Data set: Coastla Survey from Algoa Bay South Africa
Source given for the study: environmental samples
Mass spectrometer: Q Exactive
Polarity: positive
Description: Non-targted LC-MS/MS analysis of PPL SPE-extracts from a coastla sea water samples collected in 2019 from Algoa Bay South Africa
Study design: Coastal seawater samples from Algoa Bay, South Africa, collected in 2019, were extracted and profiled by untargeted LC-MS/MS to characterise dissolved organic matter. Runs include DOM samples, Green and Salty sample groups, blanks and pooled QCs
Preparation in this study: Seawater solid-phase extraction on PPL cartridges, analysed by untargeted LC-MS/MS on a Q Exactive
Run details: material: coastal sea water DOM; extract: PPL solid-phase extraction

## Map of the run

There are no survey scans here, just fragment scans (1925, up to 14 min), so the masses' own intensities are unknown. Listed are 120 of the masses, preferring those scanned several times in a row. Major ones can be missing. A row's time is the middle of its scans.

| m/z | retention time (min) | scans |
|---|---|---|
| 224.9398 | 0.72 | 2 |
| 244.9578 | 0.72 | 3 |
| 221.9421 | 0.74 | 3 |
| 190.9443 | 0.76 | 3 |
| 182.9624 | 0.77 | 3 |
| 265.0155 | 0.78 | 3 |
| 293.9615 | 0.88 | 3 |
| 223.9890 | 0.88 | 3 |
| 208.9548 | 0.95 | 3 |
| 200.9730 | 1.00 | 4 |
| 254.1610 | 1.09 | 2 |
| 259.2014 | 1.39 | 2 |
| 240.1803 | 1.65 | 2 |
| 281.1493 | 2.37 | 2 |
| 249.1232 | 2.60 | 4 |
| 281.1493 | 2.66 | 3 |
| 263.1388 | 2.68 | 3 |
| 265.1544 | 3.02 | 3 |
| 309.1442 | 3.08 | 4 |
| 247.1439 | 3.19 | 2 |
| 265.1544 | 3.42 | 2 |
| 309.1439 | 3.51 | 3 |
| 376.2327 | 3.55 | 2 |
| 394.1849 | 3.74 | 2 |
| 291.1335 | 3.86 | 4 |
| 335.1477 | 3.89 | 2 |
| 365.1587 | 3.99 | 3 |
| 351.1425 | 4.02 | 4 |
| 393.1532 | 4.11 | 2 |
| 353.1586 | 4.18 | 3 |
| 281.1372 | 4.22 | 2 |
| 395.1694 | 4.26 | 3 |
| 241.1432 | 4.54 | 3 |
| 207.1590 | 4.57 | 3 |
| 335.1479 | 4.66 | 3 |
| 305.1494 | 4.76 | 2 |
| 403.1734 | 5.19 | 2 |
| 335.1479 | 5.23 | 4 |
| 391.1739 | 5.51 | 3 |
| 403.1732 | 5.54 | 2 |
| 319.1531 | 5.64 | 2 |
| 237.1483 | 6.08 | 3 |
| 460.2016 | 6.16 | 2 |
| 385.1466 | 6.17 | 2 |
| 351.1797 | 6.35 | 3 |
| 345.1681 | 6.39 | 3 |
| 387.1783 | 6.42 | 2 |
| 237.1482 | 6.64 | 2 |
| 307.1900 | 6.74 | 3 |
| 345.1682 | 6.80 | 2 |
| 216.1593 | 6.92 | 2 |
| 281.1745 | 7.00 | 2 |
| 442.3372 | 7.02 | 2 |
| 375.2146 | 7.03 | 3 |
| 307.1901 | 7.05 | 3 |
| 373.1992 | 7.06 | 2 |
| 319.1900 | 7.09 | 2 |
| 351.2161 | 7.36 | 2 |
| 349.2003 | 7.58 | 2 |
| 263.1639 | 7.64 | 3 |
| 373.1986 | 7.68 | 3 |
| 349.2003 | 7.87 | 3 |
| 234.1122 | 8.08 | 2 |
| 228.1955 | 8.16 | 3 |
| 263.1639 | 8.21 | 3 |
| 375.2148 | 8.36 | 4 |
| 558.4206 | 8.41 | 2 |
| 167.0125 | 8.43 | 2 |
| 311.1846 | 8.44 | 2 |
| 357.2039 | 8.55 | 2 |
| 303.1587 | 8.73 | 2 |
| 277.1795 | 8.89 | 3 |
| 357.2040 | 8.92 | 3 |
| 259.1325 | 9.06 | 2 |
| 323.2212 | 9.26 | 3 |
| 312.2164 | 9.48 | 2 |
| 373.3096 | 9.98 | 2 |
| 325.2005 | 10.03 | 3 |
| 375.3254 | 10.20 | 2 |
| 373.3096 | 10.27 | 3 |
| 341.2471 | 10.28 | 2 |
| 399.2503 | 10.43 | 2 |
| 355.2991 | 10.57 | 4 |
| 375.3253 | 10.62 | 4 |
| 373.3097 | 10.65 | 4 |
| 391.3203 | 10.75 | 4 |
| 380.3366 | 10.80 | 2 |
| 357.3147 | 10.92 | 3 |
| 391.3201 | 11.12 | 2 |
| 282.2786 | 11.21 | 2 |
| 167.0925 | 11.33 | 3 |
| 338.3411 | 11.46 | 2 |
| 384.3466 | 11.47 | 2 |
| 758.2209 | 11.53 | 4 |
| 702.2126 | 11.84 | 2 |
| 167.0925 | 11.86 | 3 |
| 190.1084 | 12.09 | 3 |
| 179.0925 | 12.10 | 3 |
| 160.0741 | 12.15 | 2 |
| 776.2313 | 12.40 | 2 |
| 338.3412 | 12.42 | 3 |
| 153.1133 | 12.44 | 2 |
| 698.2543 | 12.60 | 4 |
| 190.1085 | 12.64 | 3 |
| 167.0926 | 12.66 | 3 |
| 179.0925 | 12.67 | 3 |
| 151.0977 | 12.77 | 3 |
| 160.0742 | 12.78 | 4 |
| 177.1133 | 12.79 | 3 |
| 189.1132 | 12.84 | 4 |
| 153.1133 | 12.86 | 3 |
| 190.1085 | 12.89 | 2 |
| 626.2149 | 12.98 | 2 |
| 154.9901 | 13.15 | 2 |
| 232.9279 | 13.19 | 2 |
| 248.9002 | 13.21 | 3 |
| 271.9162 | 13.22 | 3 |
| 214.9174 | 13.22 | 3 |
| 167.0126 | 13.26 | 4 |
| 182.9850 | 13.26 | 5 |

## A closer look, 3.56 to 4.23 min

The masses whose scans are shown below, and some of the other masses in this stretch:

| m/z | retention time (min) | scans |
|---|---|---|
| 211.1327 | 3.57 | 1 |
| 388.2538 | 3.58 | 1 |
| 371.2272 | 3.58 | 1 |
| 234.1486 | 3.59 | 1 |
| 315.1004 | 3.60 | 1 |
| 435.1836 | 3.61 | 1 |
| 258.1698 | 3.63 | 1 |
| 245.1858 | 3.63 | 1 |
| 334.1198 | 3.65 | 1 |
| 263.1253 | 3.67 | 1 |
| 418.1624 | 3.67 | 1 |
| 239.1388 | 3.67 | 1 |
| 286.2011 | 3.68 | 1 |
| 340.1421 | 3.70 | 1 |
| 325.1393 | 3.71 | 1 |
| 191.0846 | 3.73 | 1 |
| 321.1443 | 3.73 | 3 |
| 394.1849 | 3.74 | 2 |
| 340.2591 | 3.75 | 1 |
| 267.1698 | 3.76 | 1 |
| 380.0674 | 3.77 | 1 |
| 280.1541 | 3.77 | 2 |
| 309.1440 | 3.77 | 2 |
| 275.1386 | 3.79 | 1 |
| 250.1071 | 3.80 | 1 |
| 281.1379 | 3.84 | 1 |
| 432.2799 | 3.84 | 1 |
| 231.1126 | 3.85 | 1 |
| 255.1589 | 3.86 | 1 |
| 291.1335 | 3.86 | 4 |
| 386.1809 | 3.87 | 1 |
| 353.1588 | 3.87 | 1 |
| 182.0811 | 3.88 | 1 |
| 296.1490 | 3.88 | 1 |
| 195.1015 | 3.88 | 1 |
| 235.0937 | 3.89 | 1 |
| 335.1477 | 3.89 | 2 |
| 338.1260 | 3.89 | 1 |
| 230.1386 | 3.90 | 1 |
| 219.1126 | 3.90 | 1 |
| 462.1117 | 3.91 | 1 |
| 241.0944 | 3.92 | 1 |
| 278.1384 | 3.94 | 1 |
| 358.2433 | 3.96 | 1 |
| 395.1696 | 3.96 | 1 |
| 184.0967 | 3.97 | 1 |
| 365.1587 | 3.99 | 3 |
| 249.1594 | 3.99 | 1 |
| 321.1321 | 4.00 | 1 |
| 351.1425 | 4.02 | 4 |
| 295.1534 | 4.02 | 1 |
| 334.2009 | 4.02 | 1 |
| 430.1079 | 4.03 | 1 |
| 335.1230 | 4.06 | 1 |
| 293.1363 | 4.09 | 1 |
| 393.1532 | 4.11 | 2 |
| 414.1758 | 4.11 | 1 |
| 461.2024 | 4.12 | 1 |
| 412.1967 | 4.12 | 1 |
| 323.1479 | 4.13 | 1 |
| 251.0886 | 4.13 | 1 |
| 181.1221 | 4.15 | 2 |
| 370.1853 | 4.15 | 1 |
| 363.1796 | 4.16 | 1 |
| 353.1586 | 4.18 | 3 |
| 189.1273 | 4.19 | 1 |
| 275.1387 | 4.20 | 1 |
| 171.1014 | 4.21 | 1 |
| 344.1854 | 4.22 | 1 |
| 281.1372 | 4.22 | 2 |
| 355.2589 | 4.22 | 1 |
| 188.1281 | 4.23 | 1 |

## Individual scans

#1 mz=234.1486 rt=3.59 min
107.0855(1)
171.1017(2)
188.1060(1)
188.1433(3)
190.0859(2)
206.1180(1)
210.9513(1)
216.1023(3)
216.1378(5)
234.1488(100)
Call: Best ion formula, uncertain: C14H20NO2+.
Peak formulas, by exact mass:
  107.0855 C8H11+
  188.1433 C13H18N+ (CH2O2 lost)
  190.0859 C11H12NO2+ (C3H8 lost)
  206.1180 C12H16NO2+ (C2H4 lost)
  216.1378 C14H18NO+ (H2O lost)
  234.1488 precursor

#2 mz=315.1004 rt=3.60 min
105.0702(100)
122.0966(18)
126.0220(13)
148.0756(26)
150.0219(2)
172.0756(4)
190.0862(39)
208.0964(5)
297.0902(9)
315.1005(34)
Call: Likely formula C13H18N2O5S ([M+H]+, ion C13H19N2O5S+).
Peak formulas, by exact mass:
  105.0702 C8H9+
  122.0966 C8H12N+
  126.0220 C2H8NO3S+
  148.0756 C9H10NO+
  190.0862 C11H12NO2+
  208.0964 C11H14NO3+
  297.0902 C13H17N2O4S+ (H2O lost)
  315.1005 precursor

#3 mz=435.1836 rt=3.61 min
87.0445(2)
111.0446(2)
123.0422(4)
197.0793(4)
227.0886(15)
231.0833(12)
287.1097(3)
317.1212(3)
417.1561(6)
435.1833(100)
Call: Low-mass fragments fit 111.0446 C6H7O2+, 87.0445 C4H7O2+.

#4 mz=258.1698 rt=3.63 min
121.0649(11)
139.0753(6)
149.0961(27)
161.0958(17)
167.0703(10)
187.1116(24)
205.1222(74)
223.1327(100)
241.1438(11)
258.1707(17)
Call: Ion formula C13H24NO4+; adduct and structure open.
Peak formulas, by exact mass:
  121.0649 C8H9O+
  139.0753 C8H11O2+
  149.0961 C10H13O+
  161.0958 C11H13O+
  187.1116 C13H15O+
  205.1222 C13H17O2+ (2 H2O + NH3 lost)
  223.1327 C13H19O3+ (H2O + NH3 lost)
  241.1438 C13H21O4+ (NH3 lost)
  258.1707 precursor

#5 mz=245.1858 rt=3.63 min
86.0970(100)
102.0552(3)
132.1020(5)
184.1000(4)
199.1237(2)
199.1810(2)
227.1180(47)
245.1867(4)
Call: Likely formula C12H24N2O3 ([M+H]+, ion C12H25N2O3+).
Peak formulas, by exact mass:
  86.0970 C5H12N+
  132.1020 C6H14NO2+
  245.1867 precursor

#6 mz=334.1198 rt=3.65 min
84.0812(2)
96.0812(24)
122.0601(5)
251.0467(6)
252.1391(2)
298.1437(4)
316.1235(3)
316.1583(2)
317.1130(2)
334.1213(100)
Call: Ranked ion formulas (unconfirmed): C17H21NO4P+, score 0.74; C18H21ClNO3+, score 0.18. Assuming C17H21NO4P+: assigned product ions: 252.1391 C17H18NO+, 251.0467 C12H12O4P+, 122.0601 C7H8NO+, 96.0812 C6H10N+, 84.0812 C5H10N+.

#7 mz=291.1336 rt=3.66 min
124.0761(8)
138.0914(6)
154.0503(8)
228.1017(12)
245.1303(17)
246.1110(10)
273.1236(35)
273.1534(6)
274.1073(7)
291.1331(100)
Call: Ion formula C15H19N2O4+; adduct and structure open.
Peak formulas, by exact mass:
  124.0761 C7H10NO+
  138.0914 C8H12NO+
  154.0503 C7H8NO3+
  228.1017 C14H14NO2+ (CH5NO2 lost)
  273.1236 C15H17N2O3+ (H2O lost)
  274.1073 C15H16NO4+ (NH3 lost)
  291.1331 precursor

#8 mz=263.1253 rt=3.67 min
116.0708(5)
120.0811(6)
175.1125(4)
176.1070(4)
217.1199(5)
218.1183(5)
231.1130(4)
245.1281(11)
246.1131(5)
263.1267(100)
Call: Mass differences fit CH2O2 to 217.1199. Low-mass fragments fit 120.0811 C8H10N+, 116.0708 C5H10NO2+. Commonly read as 120.0811 (phenylalanine immonium), though other structures fit.

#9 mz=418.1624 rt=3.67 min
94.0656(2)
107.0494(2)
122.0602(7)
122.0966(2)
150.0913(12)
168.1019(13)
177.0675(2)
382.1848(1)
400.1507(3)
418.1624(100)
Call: Likely formula C19H28ClNO7 ([M+H]+, ion C19H29ClNO7+).
Peak formulas, by exact mass:
  94.0656 C6H8N+
  107.0494 C7H7O+
  122.0602 C7H8NO+
  122.0966 C8H12N+
  150.0913 C9H12NO+
  168.1019 C9H14NO2+
  177.0675 C8H14ClO2+
  418.1624 precursor

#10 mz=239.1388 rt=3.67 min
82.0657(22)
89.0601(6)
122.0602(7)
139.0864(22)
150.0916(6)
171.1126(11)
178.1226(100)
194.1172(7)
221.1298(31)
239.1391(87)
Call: Ion formula C12H19N2O3+; adduct and structure open.
Peak formulas, by exact mass:
  82.0657 C5H8N+
  122.0602 C7H8NO+
  139.0864 C7H11N2O+
  150.0916 C9H12NO+ (C3H7NO2 lost)
  171.1126 C8H15N2O2+ (C4H4O lost)
  178.1226 C11H16NO+ (CH3NO2 lost)
  194.1172 C11H16NO2+ (CH3NO lost)
  221.1298 C12H17N2O2+ (H2O lost)
  239.1391 precursor

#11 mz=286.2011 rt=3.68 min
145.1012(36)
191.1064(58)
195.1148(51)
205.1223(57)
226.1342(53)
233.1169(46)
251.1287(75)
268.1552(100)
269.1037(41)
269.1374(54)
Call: Best ion formula, uncertain: C15H28NO4+.

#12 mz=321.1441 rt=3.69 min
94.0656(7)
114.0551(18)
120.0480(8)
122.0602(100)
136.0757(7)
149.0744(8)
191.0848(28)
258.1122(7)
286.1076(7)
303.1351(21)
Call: Ion formula C16H21N2O5+; adduct and structure open. This scan alone may not settle the call.
Peak formulas, by exact mass:
  94.0656 C6H8N+
  114.0551 C5H8NO2+
  122.0602 C7H8NO+
  136.0757 C8H10NO+
  258.1122 C15H16NO3+ (CH5NO2 lost)
  286.1076 C16H16NO4+ (H2O + NH3 lost)
  303.1351 C16H19N2O4+ (H2O lost)

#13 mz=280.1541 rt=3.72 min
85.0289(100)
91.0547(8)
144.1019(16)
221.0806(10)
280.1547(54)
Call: Ion formula C15H22NO4+; adduct and structure open. Class: Fatty Acyls.
Peak formulas, by exact mass:
  85.0289 C4H5O2+
  91.0547 C7H7+
  144.1019 C7H14NO2+
  221.0806 C12H13O4+ (C3H9N lost)
  280.1547 precursor

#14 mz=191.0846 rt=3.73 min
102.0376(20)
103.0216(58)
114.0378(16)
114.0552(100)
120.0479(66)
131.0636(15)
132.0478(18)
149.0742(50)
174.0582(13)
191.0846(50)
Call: Ion formula C7H15N2O2S+; adduct and structure open.
Peak formulas, by exact mass:
  102.0376 C4H8NS+ (C3H7NO2 lost)
  103.0216 C4H7OS+ (C3H8N2O lost)
  114.0378 C5H8NS+ (C2H7NO2 lost)
  114.0552 C5H8NO2+ (C2H7NS lost)
  120.0479 C4H10NOS+ (C3H5NO lost)
  131.0636 C5H11N2S+ (C2H4O2 lost)
  132.0478 C5H10NOS+ (C2H5NO lost)
  149.0742 C5H13N2OS+ (C2H2O lost)
  174.0582 C7H12NO2S+ (NH3 lost)
  191.0846 precursor

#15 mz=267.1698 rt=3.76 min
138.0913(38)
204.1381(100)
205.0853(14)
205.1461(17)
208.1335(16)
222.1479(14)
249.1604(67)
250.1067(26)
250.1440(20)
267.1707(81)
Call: Ion formula C14H23N2O3+; adduct and structure open.
Peak formulas, by exact mass:
  138.0913 C8H12NO+
  204.1381 C13H18NO+ (CH5NO2 lost)
  205.1461 C13H19NO+•
  208.1335 C12H18NO2+ (C2H5NO lost)
  249.1604 C14H21N2O2+ (H2O lost)
  250.1440 C14H20NO3+ (NH3 lost)
  267.1707 precursor

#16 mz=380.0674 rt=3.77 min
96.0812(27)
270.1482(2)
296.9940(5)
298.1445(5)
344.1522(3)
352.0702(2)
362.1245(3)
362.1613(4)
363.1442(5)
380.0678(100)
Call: Low-mass fragments fit 96.0812 C6H10N+.

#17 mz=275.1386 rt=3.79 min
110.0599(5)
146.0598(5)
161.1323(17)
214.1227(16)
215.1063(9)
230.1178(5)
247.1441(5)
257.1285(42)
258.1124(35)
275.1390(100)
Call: Ion formula C15H19N2O3+; adduct and structure open.
Peak formulas, by exact mass:
  110.0599 C6H8NO+
  146.0598 C9H8NO+
  161.1323 C12H17+
  214.1227 C14H16NO+ (CH3NO2 lost)
  215.1063 C14H15O2+ (CH4N2O lost)
  230.1178 C14H16NO2+ (CH3NO lost)
  247.1441 C14H19N2O2+ (CO lost)
  257.1285 C15H17N2O2+ (H2O lost)
  258.1124 C15H16NO3+ (NH3 lost)
  275.1390 precursor

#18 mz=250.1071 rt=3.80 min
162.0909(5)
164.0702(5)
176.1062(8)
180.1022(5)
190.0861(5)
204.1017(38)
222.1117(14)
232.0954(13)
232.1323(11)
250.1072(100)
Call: Ion formula C13H16NO4+; adduct and structure open.
Peak formulas, by exact mass:
  162.0909 C10H12NO+ (C3H4O3 lost)
  164.0702 C9H10NO2+ (C4H6O2 lost)
  180.1022 C10H14NO2+ (C3H2O2 lost)
  190.0861 C11H12NO2+ (C2H4O2 lost)
  204.1017 C12H14NO2+ (CH2O2 lost)
  250.1072 precursor

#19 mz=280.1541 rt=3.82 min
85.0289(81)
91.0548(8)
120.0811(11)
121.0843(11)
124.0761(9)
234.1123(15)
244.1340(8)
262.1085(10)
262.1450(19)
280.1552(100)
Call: Ion formula C15H22NO4+; adduct and structure open.
Peak formulas, by exact mass:
  85.0289 C4H5O2+
  91.0548 C7H7+
  120.0811 C8H10N+
  124.0761 C7H10NO+
  234.1123 C13H16NO3+ (C2H6O lost)
  244.1340 C15H18NO2+ (2 H2O lost)
  262.1450 C15H20NO3+ (H2O lost)
  280.1552 precursor

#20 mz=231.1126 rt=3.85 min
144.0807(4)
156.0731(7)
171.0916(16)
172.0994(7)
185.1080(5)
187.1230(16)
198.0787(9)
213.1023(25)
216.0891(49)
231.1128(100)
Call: Likely formula C13H14N2O2 ([M+H]+, ion C13H15N2O2+).
Peak formulas, by exact mass:
  144.0807 C10H10N+ (C3H5NO2 lost)
  171.0916 C11H11N2+ (C2H4O2 lost)
  172.0994 C11H12N2+•
  185.1080 C12H13N2+ (CH2O2 lost)
  187.1230 C12H15N2+ (CO2 lost)
  198.0787 C12H10N2O+•
  213.1023 C13H13N2O+ (H2O lost)
  216.0891 C12H12N2O2+•
  231.1128 precursor

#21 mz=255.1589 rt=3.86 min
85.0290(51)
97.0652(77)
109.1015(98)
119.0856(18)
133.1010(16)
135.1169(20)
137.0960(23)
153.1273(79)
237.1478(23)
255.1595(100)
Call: Ion formula C14H23O4+; adduct and structure open.
Peak formulas, by exact mass:
  85.0290 C4H5O2+
  97.0652 C6H9O+
  109.1015 C8H13+
  119.0856 C9H11+
  135.1169 C10H15+
  137.0960 C9H13O+
  153.1273 C10H17O+
  255.1595 precursor

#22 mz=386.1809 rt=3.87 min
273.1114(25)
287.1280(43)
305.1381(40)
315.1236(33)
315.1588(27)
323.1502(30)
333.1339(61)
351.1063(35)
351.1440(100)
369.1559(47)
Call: Likely formula C18H24O8 ([M+NH4]+, ion C18H28NO8+).
Peak formulas, by exact mass:
  287.1280 C17H19O4+
  305.1381 C17H21O5+
  315.1236 C18H19O5+
  323.1502 C17H23O6+ (CH5NO2 lost)
  333.1339 C18H21O6+ (2 H2O + NH3 lost)
  351.1440 C18H23O7+ (H2O + NH3 lost)
  369.1559 C18H25O8+ (NH3 lost)

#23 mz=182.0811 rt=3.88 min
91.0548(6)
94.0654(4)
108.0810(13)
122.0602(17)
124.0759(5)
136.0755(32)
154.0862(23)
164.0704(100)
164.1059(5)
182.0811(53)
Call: Ion formula C9H12NO3+; adduct and structure open.
Peak formulas, by exact mass:
  91.0548 C7H7+ (C2H5NO3 lost)
  108.0810 C7H10N+ (C2H2O3 lost)
  122.0602 C7H8NO+ (C2H4O2 lost)
  124.0759 C7H10NO+ (C2H2O2 lost)
  136.0755 C8H10NO+ (CH2O2 lost)
  154.0862 C8H12NO2+ (CO lost)
  164.0704 C9H10NO2+ (H2O lost)
  182.0811 precursor

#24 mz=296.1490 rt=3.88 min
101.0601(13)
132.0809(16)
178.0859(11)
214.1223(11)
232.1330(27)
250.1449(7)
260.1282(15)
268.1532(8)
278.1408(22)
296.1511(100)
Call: Ion formula C15H22NO5+; adduct and structure open.
Peak formulas, by exact mass:
  101.0601 C5H9O2+
  132.0809 C9H10N+
  178.0859 C10H12NO2+
  214.1223 C14H16NO+
  232.1330 C14H18NO2+ (CH2O2 + H2O lost)
  250.1449 C14H20NO3+ (CH2O2 lost)
  260.1282 C15H18NO3+ (2 H2O lost)
  296.1511 precursor

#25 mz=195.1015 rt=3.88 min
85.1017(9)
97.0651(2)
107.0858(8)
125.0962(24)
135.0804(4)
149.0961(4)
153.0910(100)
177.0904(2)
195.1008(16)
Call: Ion formula C11H15O3+; adduct and structure open.
Peak formulas, by exact mass:
  107.0858 C8H11+ (C3H4O3 lost)
  125.0962 C8H13O+ (C3H2O2 lost)
  149.0961 C10H13O+ (CH2O2 lost)
  153.0910 C9H13O2+ (C2H2O lost)
  195.1008 precursor

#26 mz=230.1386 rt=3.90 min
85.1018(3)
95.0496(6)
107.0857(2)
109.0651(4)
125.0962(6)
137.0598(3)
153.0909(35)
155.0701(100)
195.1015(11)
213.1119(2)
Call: Likely formula C11H16O4 ([M+NH4]+, ion C11H20NO4+).
Peak formulas, by exact mass:
  95.0496 C6H7O+
  109.0651 C7H9O+
  125.0962 C8H13O+
  153.0909 C9H13O2+ (C2H7NO2 lost)
  155.0701 C8H11O3+ (C3H9NO lost)
  195.1015 C11H15O3+ (H2O + NH3 lost)

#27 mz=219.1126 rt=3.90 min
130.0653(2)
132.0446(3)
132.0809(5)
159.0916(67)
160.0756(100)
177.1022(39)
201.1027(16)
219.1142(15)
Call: Likely formula C12H14N2O2 ([M+H]+, ion C12H15N2O2+). Class: Indoles and derivatives.
Chance of each structure for C12H14N2O2 [M+H]+:
  11% N-Acetylserotonin, CC(=O)NCCc1c[nH]c2ccc(O)cc12
  3% 3a-acetoxyl-1,2,3,3a,8,8a-hexahydropyrrolo-[2,3-b]indol, CC(=O)OC12CCNC1Nc1ccccc12
  86% not listed
Peak formulas, by exact mass:
  132.0809 C9H10N+ (C3H5NO2 lost)
  159.0916 C10H11N2+ (C2H4O2 lost)
  160.0756 C10H10NO+ (C2H5NO lost)
  177.1022 C10H13N2O+ (C2H2O lost)
  201.1027 C12H13N2O+ (H2O lost)
  219.1142 precursor

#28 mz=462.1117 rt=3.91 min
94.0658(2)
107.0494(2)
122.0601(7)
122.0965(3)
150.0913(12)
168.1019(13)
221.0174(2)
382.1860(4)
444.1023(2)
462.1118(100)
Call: Likely formula C19H28BrNO7 ([M+H]+, ion C19H29BrNO7+). Class: Macrolides and analogues.
Chance of each structure for C19H28BrNO7 [M+H]+:
  13% CC1CC(O)(C(C)Br)C(=O)OC2CCN(C)CC=C(COC(=O)C1(C)O)C2=O (in silico)
  4% CC1CC(O)(C(C)O)C(=O)OC2CCN(C)CC=C(COC(=O)C1(C)Br)C2=O (in silico)
  83% not listed
Peak formulas, by exact mass:
  94.0658 C6H8N+
  107.0494 C7H7O+
  122.0601 C7H8NO+
  122.0965 C8H12N+
  150.0913 C9H12NO+
  168.1019 C9H14NO2+
  221.0174 C8H14BrO2+
  382.1860 C19H28NO7+ (HBr lost)
  444.1023 C19H27BrNO6+ (H2O lost)
  462.1118 precursor

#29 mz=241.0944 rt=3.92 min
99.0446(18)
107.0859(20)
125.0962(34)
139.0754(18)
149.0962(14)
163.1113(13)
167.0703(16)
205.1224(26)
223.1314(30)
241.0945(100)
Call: Elutes with scan 27, and the two masses fit one molecule, C12H14N2O2, as [M+H]+ there and [M+Na]+ here. The ion is then C12H14N2NaO2+.
Peak formulas, by exact mass:
  99.0446 C5H7O2+
  107.0859 C8H11+
  125.0962 C8H13O+
  139.0754 C8H11O2+
  149.0962 C10H13O+ (C2HN2NaO lost)
  167.0703 C10H10NNa+•
  241.0945 precursor

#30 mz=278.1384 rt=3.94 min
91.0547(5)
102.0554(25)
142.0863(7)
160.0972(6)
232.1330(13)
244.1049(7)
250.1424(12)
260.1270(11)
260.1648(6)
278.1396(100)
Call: Ion formula C15H20NO4+; adduct and structure open.
Peak formulas, by exact mass:
  91.0547 C7H7+
  102.0554 C4H8NO2+
  142.0863 C7H12NO2+
  160.0972 C7H14NO3+
  232.1330 C14H18NO2+ (CH2O2 lost)
  278.1396 precursor

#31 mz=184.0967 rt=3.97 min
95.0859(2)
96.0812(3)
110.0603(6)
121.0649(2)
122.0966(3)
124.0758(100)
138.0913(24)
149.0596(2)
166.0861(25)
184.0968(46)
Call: Likely formula C9H13NO3 ([M+H]+, ion C9H14NO3+).
Chance of each structure for C9H13NO3 [M+H]+:
  7% CC1(C)OC(=O)C2C(=O)NCCC21
  4% O=C(O)CC12CCCN1C(=O)CC2 (in silico)
  89% not listed
Peak formulas, by exact mass:
  110.0603 C6H8NO+ (C3H6O2 lost)
  124.0758 C7H10NO+ (C2H4O2 lost)
  138.0913 C8H12NO+ (CH2O2 lost)
  166.0861 C9H12NO2+ (H2O lost)
  184.0968 precursor

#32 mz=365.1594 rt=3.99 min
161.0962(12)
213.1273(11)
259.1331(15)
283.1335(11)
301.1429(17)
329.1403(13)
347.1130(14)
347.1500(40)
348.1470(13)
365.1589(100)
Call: Likely formula C19H24O7 ([M+H]+, ion C19H25O7+).
Peak formulas, by exact mass:
  161.0962 C11H13O+
  213.1273 C15H17O+
  259.1331 C16H19O3+
  283.1335 C18H19O3+
  301.1429 C18H21O4+ (CH2O2 + H2O lost)
  347.1500 C19H23O6+ (H2O lost)
  365.1589 precursor

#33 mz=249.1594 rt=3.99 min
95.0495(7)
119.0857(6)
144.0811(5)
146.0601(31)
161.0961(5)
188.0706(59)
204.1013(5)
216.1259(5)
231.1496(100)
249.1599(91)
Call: Best ion formula, uncertain: C14H21N2O2+.
Peak formulas, by exact mass:
  95.0495 C6H7O+
  119.0857 C9H11+
  144.0811 C10H10N+
  146.0601 C9H8NO+
  161.0961 C11H13O+ (C3H8N2O lost)
  204.1013 C12H14NO2+ (C2H7N lost)
  231.1496 C14H19N2O+ (H2O lost)
  249.1599 precursor

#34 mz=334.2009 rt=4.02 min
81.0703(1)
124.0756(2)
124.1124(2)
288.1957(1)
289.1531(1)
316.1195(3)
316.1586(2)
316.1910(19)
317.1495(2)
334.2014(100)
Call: Ion formula C19H28NO4+; adduct and structure open.
Chance of each structure for C19H27NO4 [M+H]+:
  22% Drotebanol, COc1ccc2c(c1OC)C13CCN(C)C(C2)C1(O)CCC(O)C3
  78% not listed
Peak formulas, by exact mass:
  81.0703 C6H9+
  124.0756 C7H10NO+
  124.1124 C8H14N+
  288.1957 C18H26NO2+ (CH2O2 lost)
  316.1910 C19H26NO3+ (H2O lost)
  334.2014 precursor

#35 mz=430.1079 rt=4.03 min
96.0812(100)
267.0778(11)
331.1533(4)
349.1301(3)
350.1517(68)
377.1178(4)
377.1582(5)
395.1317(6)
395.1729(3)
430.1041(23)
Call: Mass differences fit SO3 to 350.1517. Low-mass fragments fit 96.0812 C6H10N+. Ranked ion formulas (unconfirmed): C23H21NNaO4S+, score 0.08.

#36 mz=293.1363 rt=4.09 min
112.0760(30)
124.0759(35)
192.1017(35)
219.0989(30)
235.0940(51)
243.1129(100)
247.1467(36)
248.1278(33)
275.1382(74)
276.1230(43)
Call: Low-mass fragments fit 124.0759 C7H10NO+, 112.0760 C6H10NO+.

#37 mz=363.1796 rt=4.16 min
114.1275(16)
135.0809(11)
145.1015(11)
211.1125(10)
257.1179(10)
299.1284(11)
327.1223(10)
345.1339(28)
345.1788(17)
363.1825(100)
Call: Best ion formula, uncertain: C20H27O6+.
Peak formulas, by exact mass:
  211.1125 C15H15O+
  257.1179 C16H17O3+
  299.1284 C18H19O4+
  363.1825 precursor

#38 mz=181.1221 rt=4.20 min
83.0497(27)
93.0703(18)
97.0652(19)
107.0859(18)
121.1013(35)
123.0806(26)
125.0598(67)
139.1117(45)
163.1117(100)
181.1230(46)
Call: Ion formula C11H17O2+; adduct and structure open.
Peak formulas, by exact mass:
  83.0497 C5H7O+ (C6H10O lost)
  93.0703 C7H9+ (C4H8O2 lost)
  97.0652 C6H9O+ (C5H8O lost)
  107.0859 C8H11+ (C3H6O2 lost)
  123.0806 C8H11O+ (C3H6O lost)
  125.0598 C7H9O2+ (C4H8 lost)
  139.1117 C9H15O+ (C2H2O lost)
  163.1117 C11H15O+ (H2O lost)
  181.1230 precursor

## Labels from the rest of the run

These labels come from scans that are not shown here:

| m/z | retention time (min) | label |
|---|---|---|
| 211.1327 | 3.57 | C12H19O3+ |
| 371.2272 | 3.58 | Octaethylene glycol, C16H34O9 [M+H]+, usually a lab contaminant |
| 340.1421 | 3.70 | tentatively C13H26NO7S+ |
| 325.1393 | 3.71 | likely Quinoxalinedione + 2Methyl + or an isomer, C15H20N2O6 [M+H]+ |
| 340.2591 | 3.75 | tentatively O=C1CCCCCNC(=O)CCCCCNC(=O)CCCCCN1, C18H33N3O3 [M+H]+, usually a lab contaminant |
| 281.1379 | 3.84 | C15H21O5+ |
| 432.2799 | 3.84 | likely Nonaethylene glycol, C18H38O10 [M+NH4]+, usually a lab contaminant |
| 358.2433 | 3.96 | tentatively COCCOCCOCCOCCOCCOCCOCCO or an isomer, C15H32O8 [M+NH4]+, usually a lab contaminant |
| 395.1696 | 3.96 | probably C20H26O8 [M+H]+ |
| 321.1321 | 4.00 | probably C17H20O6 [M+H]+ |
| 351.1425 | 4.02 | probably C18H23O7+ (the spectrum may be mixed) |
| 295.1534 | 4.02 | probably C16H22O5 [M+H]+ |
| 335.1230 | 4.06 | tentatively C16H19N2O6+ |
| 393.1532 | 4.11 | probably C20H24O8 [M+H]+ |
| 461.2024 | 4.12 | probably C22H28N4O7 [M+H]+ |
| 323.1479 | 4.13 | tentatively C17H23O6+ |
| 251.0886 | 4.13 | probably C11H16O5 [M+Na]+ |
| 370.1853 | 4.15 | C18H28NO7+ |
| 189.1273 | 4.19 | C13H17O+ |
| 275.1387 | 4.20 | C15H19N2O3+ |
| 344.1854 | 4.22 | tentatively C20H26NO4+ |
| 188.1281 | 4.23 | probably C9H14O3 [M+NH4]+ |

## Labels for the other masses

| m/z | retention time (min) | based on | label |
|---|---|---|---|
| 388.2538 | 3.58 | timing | probably [M+NH4]+ of the molecule that gives 371.2272 (Octaethylene glycol), usually a lab contaminant |
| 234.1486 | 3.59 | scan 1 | tentatively C14H20NO2+ |
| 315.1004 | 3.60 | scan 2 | probably C13H18N2O5S [M+H]+ |
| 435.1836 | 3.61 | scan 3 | unknown |
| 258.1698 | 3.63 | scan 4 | C13H24NO4+ |
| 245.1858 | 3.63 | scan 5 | probably C12H24N2O3 [M+H]+ |
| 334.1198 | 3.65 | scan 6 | unknown |
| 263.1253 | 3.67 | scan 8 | unknown |
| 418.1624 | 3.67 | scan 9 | probably C19H28ClNO7 [M+H]+ |
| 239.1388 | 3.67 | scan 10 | C12H19N2O3+ |
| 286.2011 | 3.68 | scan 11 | tentatively C15H28NO4+ |
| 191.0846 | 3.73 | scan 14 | C7H15N2O2S+ |
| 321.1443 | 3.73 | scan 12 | probably C16H21N2O5+ |
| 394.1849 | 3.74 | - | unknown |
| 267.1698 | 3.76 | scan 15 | C14H23N2O3+ |
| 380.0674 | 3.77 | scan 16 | unknown |
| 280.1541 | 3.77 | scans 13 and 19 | C15H22NO4+ |
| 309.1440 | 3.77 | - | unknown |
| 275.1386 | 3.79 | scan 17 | C15H19N2O3+ |
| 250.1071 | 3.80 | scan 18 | C13H16NO4+ |
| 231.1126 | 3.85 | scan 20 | probably C13H14N2O2 [M+H]+ |
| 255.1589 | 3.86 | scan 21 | C14H23O4+ |
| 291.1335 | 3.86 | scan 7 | C15H19N2O4+ |
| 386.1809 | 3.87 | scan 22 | probably C18H24O8 [M+NH4]+ |
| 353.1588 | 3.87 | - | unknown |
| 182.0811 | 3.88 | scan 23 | C9H12NO3+ |
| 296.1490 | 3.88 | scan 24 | C15H22NO5+ |
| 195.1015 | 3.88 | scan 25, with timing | probably [M+H-H2O]+ of the molecule that gives 230.1386 (C11H16O4) |
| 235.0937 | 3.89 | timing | probably [M+Na]+ of the molecule that gives 230.1386 (C11H16O4) |
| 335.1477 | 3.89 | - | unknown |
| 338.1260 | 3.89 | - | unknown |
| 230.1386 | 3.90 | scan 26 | probably C11H16O4 [M+NH4]+ |
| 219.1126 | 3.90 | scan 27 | probably C12H14N2O2 [M+H]+ |
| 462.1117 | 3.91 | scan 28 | probably C19H28BrNO7 [M+H]+ |
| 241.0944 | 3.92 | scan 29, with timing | probably [M+Na]+ of the molecule that gives 219.1126 (C12H14N2O2) |
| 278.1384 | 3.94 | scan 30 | C15H20NO4+ |
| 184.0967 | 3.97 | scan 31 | probably C9H13NO3 [M+H]+ |
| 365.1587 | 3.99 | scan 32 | probably C19H24O7 [M+H]+ |
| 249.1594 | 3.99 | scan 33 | tentatively C14H21N2O2+ |
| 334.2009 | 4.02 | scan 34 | C19H28NO4+ |
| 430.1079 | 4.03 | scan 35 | unknown |
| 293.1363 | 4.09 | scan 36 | unknown |
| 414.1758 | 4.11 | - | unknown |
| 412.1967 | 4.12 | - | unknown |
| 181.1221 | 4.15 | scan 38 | C11H17O2+ |
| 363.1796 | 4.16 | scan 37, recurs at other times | tentatively C20H27O6+ (perhaps background, or a peak's tail) |
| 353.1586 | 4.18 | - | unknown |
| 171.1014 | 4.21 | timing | probably [M+H]+ of the molecule that gives 188.1281 (C9H14O3) |
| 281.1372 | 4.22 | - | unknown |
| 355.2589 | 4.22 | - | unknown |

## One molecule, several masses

- At 3.58 min, 2 masses probably come from one molecule, Octaethylene glycol (C16H34O9), usually a lab contaminant: 371.2272 [M+H]+ and 388.2538 [M+NH4]+.
- At 3.90 min, 3 masses probably come from one molecule, C11H16O4: 230.1386 [M+NH4]+, 235.0937 [M+Na]+ and 195.1015 [M+H-H2O]+.
- At 3.90 min, 2 masses probably come from one molecule, C12H14N2O2: 219.1126 [M+H]+ and 241.0944 [M+Na]+.
- At 4.23 min, 2 masses probably come from one molecule, C9H14O3: 188.1281 [M+NH4]+ and 171.1014 [M+H]+.